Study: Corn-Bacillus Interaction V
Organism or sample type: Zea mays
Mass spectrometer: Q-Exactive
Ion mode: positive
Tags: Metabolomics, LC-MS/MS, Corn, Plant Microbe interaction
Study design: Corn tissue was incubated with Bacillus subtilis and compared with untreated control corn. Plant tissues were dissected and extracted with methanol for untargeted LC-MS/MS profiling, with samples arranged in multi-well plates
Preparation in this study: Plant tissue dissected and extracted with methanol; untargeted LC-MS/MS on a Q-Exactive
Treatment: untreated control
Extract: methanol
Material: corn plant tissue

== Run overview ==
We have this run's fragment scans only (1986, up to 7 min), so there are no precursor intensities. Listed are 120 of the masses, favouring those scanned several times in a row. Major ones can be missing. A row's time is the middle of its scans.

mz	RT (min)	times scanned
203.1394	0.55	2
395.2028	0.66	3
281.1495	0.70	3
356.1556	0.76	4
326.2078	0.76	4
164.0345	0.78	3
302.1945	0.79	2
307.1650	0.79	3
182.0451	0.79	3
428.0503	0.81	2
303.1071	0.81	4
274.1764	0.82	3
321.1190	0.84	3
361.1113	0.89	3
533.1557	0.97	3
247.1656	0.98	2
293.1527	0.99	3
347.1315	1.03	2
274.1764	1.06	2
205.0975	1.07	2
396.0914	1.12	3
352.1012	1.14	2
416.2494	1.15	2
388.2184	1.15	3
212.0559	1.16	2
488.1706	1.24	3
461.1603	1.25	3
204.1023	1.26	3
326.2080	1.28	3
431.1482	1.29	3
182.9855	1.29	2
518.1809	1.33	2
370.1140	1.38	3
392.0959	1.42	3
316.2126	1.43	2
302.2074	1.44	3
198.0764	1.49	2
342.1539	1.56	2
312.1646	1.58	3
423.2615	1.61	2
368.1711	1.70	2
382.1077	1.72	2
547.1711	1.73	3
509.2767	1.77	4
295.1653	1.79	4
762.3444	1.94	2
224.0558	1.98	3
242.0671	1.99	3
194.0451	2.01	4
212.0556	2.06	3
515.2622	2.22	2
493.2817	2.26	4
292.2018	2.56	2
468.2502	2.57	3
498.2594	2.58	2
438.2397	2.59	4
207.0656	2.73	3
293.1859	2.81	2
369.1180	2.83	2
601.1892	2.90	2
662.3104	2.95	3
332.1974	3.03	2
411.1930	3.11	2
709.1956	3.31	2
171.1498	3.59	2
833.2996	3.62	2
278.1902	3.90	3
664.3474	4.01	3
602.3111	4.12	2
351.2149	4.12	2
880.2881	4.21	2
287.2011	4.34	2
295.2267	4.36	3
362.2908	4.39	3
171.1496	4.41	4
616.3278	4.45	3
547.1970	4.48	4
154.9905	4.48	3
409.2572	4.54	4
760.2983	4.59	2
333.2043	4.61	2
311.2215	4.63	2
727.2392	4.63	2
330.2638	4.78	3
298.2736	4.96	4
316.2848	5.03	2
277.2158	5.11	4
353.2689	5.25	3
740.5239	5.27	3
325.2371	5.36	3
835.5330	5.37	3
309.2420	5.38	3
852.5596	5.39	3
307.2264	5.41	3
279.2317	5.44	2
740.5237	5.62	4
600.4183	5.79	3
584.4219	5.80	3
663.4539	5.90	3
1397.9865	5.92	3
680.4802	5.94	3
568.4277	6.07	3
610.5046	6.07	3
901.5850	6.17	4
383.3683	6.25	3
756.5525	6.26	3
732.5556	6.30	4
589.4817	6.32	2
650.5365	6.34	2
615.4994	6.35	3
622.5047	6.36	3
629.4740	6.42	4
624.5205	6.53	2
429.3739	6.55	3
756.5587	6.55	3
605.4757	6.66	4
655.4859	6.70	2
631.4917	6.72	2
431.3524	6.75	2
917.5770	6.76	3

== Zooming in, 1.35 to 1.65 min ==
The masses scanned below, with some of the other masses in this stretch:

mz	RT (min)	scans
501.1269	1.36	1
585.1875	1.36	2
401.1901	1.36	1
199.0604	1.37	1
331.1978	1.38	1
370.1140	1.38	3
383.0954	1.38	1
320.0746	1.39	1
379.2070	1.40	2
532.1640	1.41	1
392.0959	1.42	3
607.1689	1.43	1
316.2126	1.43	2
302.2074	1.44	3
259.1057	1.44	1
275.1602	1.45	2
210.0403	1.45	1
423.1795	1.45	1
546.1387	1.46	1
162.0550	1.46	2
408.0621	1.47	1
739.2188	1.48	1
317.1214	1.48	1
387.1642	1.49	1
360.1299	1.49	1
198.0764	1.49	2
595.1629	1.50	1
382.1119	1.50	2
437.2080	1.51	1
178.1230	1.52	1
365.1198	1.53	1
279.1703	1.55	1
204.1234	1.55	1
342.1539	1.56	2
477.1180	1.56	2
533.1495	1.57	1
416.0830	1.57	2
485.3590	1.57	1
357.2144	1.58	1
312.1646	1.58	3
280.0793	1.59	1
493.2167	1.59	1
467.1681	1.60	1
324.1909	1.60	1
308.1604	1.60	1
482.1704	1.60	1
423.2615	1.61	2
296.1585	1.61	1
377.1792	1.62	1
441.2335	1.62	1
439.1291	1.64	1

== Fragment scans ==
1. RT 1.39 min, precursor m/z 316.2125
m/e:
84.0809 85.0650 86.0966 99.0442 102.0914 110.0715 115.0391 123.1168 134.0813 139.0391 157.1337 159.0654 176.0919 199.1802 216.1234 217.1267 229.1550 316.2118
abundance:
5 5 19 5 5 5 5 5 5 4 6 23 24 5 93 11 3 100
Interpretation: [M+H]+ of C16H29NO5; best candidate, uncertain: COC(=O)CCC(=O)OCCN1C(C)(C)CC(O)CC1(C)C.
Ranked candidates for C16H29NO5 [M+H]+: COC(=O)CCC(=O)OCCN1C(C)(C)CC(O)CC1(C)C (0.62) | C=C(CC(=O)OC)OOCCN1C(C)(C)CC(O)CC1(C)C (0.06) | COC(=O)CCC(=O)OCCN1C(C)(C)CCC(O)C1(C)C (0.03) | not listed (0.29)
Peak formulas, by exact mass: 84.0809 C5H10N+ | 85.0650 C5H9O+ | 86.0966 C5H12N+ | 99.0442 C5H7O2+ | 102.0914 C5H12NO+ | 115.0391 C5H7O3+ | 123.1168 C9H15+ | 134.0813 C5H12NO3+ | 139.0391 C7H7O3+ | 159.0654 C7H11O4+ | 176.0919 C7H14NO4+ | 216.1234 C10H18NO4+ | 316.2118 C16H30NO5+ precursor

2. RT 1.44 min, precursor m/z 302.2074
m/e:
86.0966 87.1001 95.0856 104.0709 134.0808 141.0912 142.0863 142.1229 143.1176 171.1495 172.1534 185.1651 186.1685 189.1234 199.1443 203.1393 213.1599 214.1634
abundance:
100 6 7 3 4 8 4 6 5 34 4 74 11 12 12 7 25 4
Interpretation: C14H28N3O4+; most likely C14H27N3O4 as [M+H]+. No structure assigned.
Peak formulas, by exact mass: 86.0966 C5H12N+ | 95.0856 C7H11+ | 134.0808 C5H12NO3+ | 141.0912 C8H13O2+ | 142.1229 C8H16NO+ | 143.1176 C7H15N2O+ | 171.1495 C9H19N2O+ | 185.1651 C10H21N2O+ | 189.1234 C8H17N2O3+ | 199.1443 C10H19N2O2+ | 203.1393 C9H19N2O3+ (loss of C5H9NO) | 213.1599 C11H21N2O2+ (loss of C3H7NO2)

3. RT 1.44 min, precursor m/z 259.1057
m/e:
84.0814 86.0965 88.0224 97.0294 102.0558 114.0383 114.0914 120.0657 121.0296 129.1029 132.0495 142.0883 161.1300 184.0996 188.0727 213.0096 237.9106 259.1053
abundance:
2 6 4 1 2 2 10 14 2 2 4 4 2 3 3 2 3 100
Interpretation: C12H16N2NaO3+; most likely C12H16N2O3 as [M+Na]+. No structure assigned. Another ion of the same compound would help confirm this.
Peak formulas, by exact mass: 84.0814 C5H10N+ | 86.0965 C5H12N+ | 97.0294 C5H5O2+ | 102.0558 C4H8NO2+ | 114.0914 C6H12NO+ | 120.0657 C4H10NO3+ | 129.1029 C6H13N2O+ | 184.0996 C12H12N2+• | 259.1053 C12H16N2NaO3+ precursor

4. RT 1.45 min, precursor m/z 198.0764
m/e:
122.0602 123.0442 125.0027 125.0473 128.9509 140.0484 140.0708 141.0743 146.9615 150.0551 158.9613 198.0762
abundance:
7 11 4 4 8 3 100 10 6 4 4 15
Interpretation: C9H12NO4+; most likely C9H11NO4 as [M+H]+. No structure assigned.
Ranked candidates for C9H11NO4 [M+H]+: 2-hydroxy-N-(2-hydroxy-4-methoxyphenyl)acetamide, COc1ccc(NC(=O)CO)c(O)c1 (0.16) | COc1ccc(O)c(NC(=O)CO)c1 (in silico) (0.03) | not listed (0.81)
Peak formulas, by exact mass: 122.0602 C7H8NO+ (loss of C2H4O3) | 123.0442 C7H7O2+ (loss of C2H5NO2) | 140.0708 C7H10NO2+ (loss of C2H2O2) | 198.0762 C9H12NO4+ precursor

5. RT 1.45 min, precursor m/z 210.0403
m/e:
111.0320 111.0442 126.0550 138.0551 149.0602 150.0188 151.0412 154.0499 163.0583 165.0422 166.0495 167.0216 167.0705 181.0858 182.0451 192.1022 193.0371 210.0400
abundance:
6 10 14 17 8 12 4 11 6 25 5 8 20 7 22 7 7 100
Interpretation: Ion formula C9H8NO5+; adduct and structure open. A better scan would help confirm this.
Peak formulas, by exact mass: 111.0320 C5H5NO2+• | 111.0442 C6H7O2+ (loss of C3HNO3) | 126.0550 C6H8NO2+ (loss of C3O3) | 138.0551 C7H8NO2+ (loss of C2O3) | 150.0188 C7H4NO3+ (loss of C2H4O2) | 154.0499 C7H8NO3+ (loss of C2O2) | 165.0422 C8H7NO3+• | 166.0495 C8H8NO3+ (loss of CO2) | 167.0216 C7H5NO4+• | 182.0451 C8H8NO4+ (loss of CO) | 193.0371 C9H7NO4+• | 210.0400 C9H8NO5+ precursor

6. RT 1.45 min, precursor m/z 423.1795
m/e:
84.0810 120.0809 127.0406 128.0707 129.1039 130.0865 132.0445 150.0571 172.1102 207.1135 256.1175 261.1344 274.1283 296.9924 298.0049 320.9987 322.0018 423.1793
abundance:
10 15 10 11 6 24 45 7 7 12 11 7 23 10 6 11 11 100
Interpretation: By mass alone: 130.0865 C6H12NO2+, 120.0809 C8H10N+, 84.0810 C5H10N+.

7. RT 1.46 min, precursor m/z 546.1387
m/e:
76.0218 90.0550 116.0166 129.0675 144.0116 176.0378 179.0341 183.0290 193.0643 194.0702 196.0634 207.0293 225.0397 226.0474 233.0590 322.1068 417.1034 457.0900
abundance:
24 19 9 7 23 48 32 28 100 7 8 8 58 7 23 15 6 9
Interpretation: By mass alone: 90.0550 C3H8NO2+. Candidate ion formulas, none certain: C21H28N3O12S+, score 0.31.

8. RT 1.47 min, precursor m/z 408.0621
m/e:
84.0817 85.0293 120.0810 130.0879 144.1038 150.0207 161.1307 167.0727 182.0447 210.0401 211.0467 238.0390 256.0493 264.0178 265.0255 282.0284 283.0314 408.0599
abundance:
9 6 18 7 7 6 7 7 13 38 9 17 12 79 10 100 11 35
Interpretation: By mass alone: 120.0810 C8H10N+, 85.0293 C4H5O2+, 84.0817 C5H10N+.

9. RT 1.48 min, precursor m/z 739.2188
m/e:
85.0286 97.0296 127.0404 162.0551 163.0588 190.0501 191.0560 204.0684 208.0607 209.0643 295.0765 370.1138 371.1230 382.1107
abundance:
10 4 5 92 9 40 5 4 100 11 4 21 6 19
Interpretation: Ion formula C32H39N2O18+; adduct and structure open. Class: Indoles and derivatives.
Peak formulas, by exact mass: 85.0286 C4H5O2+ | 162.0551 C9H8NO2+ | 190.0501 C10H8NO3+ | 208.0607 C10H10NO4+ | 370.1138 C16H20NO9+ | 371.1230 C19H19N2O6+

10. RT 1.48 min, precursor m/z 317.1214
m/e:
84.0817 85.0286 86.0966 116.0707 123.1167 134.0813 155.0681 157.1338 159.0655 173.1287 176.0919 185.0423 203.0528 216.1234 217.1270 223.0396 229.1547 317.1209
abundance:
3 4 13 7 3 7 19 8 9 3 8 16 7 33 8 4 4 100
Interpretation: Mass differences fit C6H10O5 to 155.0681. By mass alone: 134.0813 C5H12NO3+, 123.1167 C9H15+, 116.0707 C5H10NO2+, 86.0966 C5H12N+, 85.0286 C4H5O2+, 84.0817 C5H10N+.

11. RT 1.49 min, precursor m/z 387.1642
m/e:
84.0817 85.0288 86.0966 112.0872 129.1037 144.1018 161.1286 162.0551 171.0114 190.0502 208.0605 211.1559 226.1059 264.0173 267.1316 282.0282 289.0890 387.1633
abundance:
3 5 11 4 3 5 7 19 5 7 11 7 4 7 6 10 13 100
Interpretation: By mass alone: 161.1286 C7H17N2O2+, 86.0966 C5H12N+, 85.0288 C4H5O2+, 84.0817 C5H10N+.

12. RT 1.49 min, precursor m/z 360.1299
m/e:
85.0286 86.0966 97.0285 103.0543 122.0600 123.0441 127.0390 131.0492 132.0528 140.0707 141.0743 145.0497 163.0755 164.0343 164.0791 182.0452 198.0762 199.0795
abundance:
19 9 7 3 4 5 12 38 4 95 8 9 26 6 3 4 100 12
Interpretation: C15H22NO9+; most likely C15H21NO9 as [M+H]+. No structure assigned.
Peak formulas, by exact mass: 85.0286 C4H5O2+ | 86.0966 C5H12N+ | 97.0285 C5H5O2+ | 122.0600 C7H8NO+ | 123.0441 C7H7O2+ | 127.0390 C6H7O3+ | 131.0492 C9H7O+ | 140.0707 C7H10NO2+ | 145.0497 C6H9O4+ | 163.0755 C10H11O2+ | 164.0343 C8H6NO3+ | 198.0762 C9H12NO4+

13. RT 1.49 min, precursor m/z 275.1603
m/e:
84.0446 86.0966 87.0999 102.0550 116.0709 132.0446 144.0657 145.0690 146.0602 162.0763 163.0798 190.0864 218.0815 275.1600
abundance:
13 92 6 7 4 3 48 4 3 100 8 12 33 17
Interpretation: C12H23N2O5+; most likely C12H22N2O5 as [M+H]+. No structure assigned.
Peak formulas, by exact mass: 84.0446 C4H6NO+ | 86.0966 C5H12N+ | 102.0550 C4H8NO2+ | 144.0657 C6H10NO3+ | 162.0763 C6H12NO4+ | 190.0864 C11H12NO2+ | 275.1600 C12H23N2O5+ precursor

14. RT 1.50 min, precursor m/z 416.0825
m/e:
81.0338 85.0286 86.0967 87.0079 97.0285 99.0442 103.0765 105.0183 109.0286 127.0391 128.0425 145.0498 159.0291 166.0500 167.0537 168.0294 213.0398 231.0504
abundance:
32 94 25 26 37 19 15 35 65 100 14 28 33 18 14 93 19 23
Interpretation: C16H18NO12+; most likely C16H17NO12 as [M+H]+. No structure assigned.
Peak formulas, by exact mass: 81.0338 C5H5O+ | 85.0286 C4H5O2+ | 86.0967 C5H12N+ | 87.0079 C3H3O3+ | 97.0285 C5H5O2+ | 99.0442 C5H7O2+ | 105.0183 C3H5O4+ | 109.0286 C6H5O2+ | 127.0391 C6H7O3+ | 145.0498 C6H9O4+ | 159.0291 C6H7O5+ | 166.0500 C8H8NO3+ | 168.0294 C7H6NO4+ | 213.0398 C9H9O6+ | 231.0504 C9H11O7+

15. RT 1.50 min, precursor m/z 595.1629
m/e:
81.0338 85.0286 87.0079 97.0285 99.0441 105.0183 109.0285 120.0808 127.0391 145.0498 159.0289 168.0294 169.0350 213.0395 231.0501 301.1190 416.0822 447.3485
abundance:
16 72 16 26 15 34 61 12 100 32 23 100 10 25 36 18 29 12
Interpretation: Candidate ion formulas, none certain: C22H31N2O17+, score 0.58. If C22H31N2O17+: assigned ions: 416.0822 C16H18NO12+, 301.1190 C16H17N2O4+, 231.0501 C9H11O7+, 213.0395 C9H9O6+, 168.0294 C7H6NO4+, 159.0289 C6H7O5+, 145.0498 C6H9O4+, 127.0391 C6H7O3+, 120.0808 C8H10N+, 109.0285 C6H5O2+, 105.0183 C3H5O4+, 99.0441 C5H7O2+, 97.0285 C5H5O2+, 87.0079 C3H3O3+, 85.0286 C4H5O2+, 81.0338 C5H5O+.

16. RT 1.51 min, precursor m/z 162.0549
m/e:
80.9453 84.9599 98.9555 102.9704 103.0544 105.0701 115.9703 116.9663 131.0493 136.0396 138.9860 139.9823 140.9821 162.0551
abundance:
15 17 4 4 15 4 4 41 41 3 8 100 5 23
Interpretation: Ion formula probably C9H8NO2+. Possibly formed in the source. Much of the strong signal is not assigned to this ion.

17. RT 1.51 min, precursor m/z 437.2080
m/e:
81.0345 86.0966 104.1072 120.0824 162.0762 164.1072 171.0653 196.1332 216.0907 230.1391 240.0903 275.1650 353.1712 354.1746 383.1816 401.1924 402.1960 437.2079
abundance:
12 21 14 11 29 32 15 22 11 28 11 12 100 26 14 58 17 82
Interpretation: By mass alone: 164.1072 C10H14NO+, 104.1072 C5H14NO+, 86.0966 C5H12N+.

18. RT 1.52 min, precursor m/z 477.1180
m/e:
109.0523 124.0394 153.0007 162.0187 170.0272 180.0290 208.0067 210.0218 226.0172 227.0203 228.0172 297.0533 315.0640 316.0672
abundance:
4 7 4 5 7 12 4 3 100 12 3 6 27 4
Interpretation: C18H25N2O11S+; most likely C18H24N2O11S as [M+H]+. No structure assigned.
Peak formulas, by exact mass: 124.0394 C6H6NO2+ | 170.0272 C7H8NO2S+ | 180.0290 C8H6NO4+ | 208.0067 C9H6NO3S+ | 226.0172 C9H8NO4S+ | 297.0533 C12H13N2O5S+ | 315.0640 C12H15N2O6S+

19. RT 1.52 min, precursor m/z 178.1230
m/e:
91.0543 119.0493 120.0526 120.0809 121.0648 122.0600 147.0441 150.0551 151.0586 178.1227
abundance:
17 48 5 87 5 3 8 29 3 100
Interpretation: C11H16NO+; most likely C11H15NO as [M+H]+. No structure assigned.
Ranked candidates for C11H15NO [M+H]+: 4-anilinopentan-2-one, CC(=O)CC(C)Nc1ccccc1 (0.30) | not listed (0.70)
Peak formulas, by exact mass: 91.0543 C7H7+ (loss of C4H9NO) | 119.0493 C8H7O+ (loss of C3H9N) | 120.0809 C8H10N+ (loss of C3H6O) | 121.0648 C8H9O+ (loss of C3H7N) | 178.1227 C11H16NO+ precursor

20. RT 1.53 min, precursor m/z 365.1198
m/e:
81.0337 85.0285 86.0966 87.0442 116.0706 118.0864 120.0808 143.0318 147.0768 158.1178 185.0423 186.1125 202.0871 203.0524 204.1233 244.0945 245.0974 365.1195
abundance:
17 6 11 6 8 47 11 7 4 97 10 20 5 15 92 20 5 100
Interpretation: By mass alone: 158.1178 C8H16NO2+, 120.0808 C8H10N+, 118.0864 C5H12NO2+, 116.0706 C5H10NO2+, 87.0442 C4H7O2+, 86.0966 C5H12N+, 85.0285 C4H5O2+, 81.0337 C5H5O+.

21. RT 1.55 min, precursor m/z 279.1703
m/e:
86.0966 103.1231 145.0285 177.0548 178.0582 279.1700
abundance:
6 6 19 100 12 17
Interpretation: [M+H]+ of C15H22N2O3, probably Feruloylcadaverine, COc1cc(C=CC(=O)NCCCCCN)ccc1O. Class: Cinnamic acids and derivatives.
Ranked candidates for C15H22N2O3 [M+H]+: Feruloylcadaverine, COc1cc(C=CC(=O)NCCCCCN)ccc1O (0.71) | not listed (0.29)
Peak formulas, by exact mass: 86.0966 C5H12N+ (piece *CCCCCN) | 103.1231 C5H15N2+ (piece *NCCCCCN) | 145.0285 C9H5O2+ | 177.0548 C10H9O3+ feruloyl acylium | 279.1700 C15H23N2O3+ precursor

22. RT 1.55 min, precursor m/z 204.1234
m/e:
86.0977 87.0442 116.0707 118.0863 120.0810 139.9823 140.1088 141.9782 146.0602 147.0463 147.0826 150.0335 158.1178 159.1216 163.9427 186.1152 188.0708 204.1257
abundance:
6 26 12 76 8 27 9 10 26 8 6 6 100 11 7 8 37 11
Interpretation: Ion formula C9H18NO4+; adduct and structure open. Class: Carboxylic acids and derivatives.
Peak formulas, by exact mass: 87.0442 C4H7O2+ | 116.0707 C5H10NO2+ (loss of C4H8O2) | 118.0863 C5H12NO2+ (loss of C4H6O2) | 120.0810 C8H10N+ | 158.1178 C8H16NO2+ (loss of CH2O2)

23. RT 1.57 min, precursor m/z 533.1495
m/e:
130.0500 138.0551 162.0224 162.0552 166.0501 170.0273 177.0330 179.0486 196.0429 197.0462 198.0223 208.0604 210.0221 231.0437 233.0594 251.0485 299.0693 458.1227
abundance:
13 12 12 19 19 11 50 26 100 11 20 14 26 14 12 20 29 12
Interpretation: By mass alone: 130.0500 C5H8NO3+.

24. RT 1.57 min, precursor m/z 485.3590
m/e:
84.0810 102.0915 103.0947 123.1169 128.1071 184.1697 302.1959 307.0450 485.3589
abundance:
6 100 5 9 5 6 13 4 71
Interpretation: [M+H]+ of C26H48N2O6, probably CC1(C)CC(OC(=O)CCC(=O)OC2CC(C)(C)N(CCO)C(C)(C)C2)CC(C)(C)N1CCO. Class: Piperidines.
Ranked candidates for C26H48N2O6 [M+H]+: CC1(C)CC(OC(=O)CCC(=O)OC2CC(C)(C)N(CCO)C(C)(C)C2)CC(C)(C)N1CCO (0.72) | CCON1C(C)(C)CC(OC(=O)CCC(=O)OC2CC(C)(C)N(OCC)C(C)(C)C2)CC1(C)C (0.04) | not listed (0.24)
Peak formulas, by exact mass: 84.0810 C5H10N+ tetrahydropyridinium (piperidine type) | 102.0915 C5H12NO+ | 123.1169 C9H15+ | 128.1071 C7H14NO+ | 184.1697 C11H22NO+ (piece *C1CC(C)(C)N(CCO)C(C)(C)C1) | 302.1959 C15H28NO5+ (piece *OC(=O)CCC(=O)OC1CC(C)(C)N(CCO)C(C)(C)C1) | 485.3589 C26H49N2O6+ precursor

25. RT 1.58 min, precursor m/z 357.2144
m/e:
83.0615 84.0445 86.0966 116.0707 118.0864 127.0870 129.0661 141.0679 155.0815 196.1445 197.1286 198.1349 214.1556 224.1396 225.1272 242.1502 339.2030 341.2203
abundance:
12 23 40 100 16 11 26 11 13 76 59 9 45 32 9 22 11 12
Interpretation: C16H29N4O5+; most likely C16H28N4O5 as [M+H]+. No structure assigned. Class: Carboxylic acids and derivatives.
Ranked candidates for C16H28N4O5 [M+H]+: Gln-Leu-Pro, CC(C)CC(NC(=O)C(N)CCC(N)=O)C(=O)N1CCCC1C(=O)O (0.46) | Gln-Ile-Pro, CCC(C)C(NC(=O)C(N)CCC(N)=O)C(=O)N1CCCC1C(=O)O (0.12) | not listed (0.42)
Peak formulas, by exact mass: 84.0445 C4H6NO+ | 86.0966 C5H12N+ | 116.0707 C5H10NO2+ | 118.0864 C5H12NO2+ | 127.0870 C6H11N2O+ | 129.0661 C5H9N2O2+ | 155.0815 C7H11N2O2+ | 196.1445 C10H18N3O+ | 197.1286 C10H17N2O2+ | 214.1556 C10H20N3O2+ | 224.1396 C11H18N3O2+ | 242.1502 C11H20N3O3+ | 339.2030 C16H27N4O4+ (loss of H2O)

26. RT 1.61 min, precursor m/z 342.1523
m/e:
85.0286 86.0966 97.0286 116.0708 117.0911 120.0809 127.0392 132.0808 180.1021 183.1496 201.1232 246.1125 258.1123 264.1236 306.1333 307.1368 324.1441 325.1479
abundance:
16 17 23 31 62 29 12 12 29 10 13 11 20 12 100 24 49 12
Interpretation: By mass alone: 132.0808 C9H10N+, 127.0392 C6H7O3+, 120.0809 C8H10N+, 116.0708 C5H10NO2+, 97.0286 C5H5O2+, 86.0966 C5H12N+, 85.0286 C4H5O2+.

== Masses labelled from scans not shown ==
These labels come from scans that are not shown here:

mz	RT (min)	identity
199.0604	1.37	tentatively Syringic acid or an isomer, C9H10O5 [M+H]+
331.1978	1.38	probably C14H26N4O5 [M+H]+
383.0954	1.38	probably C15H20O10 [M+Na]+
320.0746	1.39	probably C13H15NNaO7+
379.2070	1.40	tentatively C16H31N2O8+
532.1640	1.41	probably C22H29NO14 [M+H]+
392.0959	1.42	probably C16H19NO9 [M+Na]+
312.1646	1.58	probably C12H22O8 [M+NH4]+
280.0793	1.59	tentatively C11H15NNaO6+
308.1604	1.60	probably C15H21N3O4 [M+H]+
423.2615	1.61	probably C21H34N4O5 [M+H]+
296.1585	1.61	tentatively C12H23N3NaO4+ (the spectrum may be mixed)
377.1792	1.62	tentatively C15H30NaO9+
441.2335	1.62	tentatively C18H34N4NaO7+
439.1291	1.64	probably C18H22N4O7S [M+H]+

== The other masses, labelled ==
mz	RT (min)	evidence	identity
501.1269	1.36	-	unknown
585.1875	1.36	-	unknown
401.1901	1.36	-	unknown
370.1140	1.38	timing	probably [M+H]+ of the molecule that gives 392.0959 (C16H19NO9)
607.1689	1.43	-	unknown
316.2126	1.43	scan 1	tentatively COC(=O)CCC(=O)OCCN1C(C)(C)CC(O)CC1(C)C, C16H29NO5 [M+H]+, usually a lab contaminant
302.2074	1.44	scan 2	probably C14H27N3O4 [M+H]+
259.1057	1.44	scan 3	probably C12H16N2O3 [M+Na]+
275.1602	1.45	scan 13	probably C12H22N2O5 [M+H]+
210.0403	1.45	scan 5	probably C9H8NO5+
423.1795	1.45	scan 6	unknown
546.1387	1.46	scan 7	unknown
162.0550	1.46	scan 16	tentatively C9H8NO2+ (the spectrum may be mixed)
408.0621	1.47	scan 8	unknown
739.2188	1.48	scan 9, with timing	probably [2M+H]+ of the molecule that gives 392.0959 (C16H19NO9)
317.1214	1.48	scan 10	unknown
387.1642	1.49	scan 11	unknown
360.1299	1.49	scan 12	probably C15H21NO9 [M+H]+
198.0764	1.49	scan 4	probably C9H11NO4 [M+H]+
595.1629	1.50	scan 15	unknown
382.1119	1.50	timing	probably [M+Na]+ of the molecule that gives 360.1299 (C15H21NO9)
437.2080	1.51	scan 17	unknown
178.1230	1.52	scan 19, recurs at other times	probably C11H15NO [M+H]+ (perhaps background, or a peak's tail)
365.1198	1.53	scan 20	unknown
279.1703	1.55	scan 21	likely Feruloylcadaverine, C15H22N2O3 [M+H]+
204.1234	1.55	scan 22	C9H18NO4+
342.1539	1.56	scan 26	unknown
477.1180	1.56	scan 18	probably C18H24N2O11S [M+H]+
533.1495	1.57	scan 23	unknown
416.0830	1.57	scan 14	probably C16H17NO12 [M+H]+
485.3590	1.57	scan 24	likely CC1(C)CC(OC(=O)CCC(=O)OC2CC(C)(C)N(CCO)C(C)(C)C2)CC(C)(C)N1CCO, C26H48N2O6 [M+H]+, usually a lab contaminant
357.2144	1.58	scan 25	probably C16H28N4O5 [M+H]+
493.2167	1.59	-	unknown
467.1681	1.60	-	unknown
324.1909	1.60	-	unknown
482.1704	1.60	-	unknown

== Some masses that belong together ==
- At 1.42 min, 3 masses probably come from one molecule, C16H19NO9: 392.0959 [M+Na]+, 370.1140 [M+H]+ and 739.2188 [2M+H]+.
- At 1.49 min, 2 masses probably come from one molecule, C15H21NO9: 360.1299 [M+H]+ and 382.1119 [M+Na]+.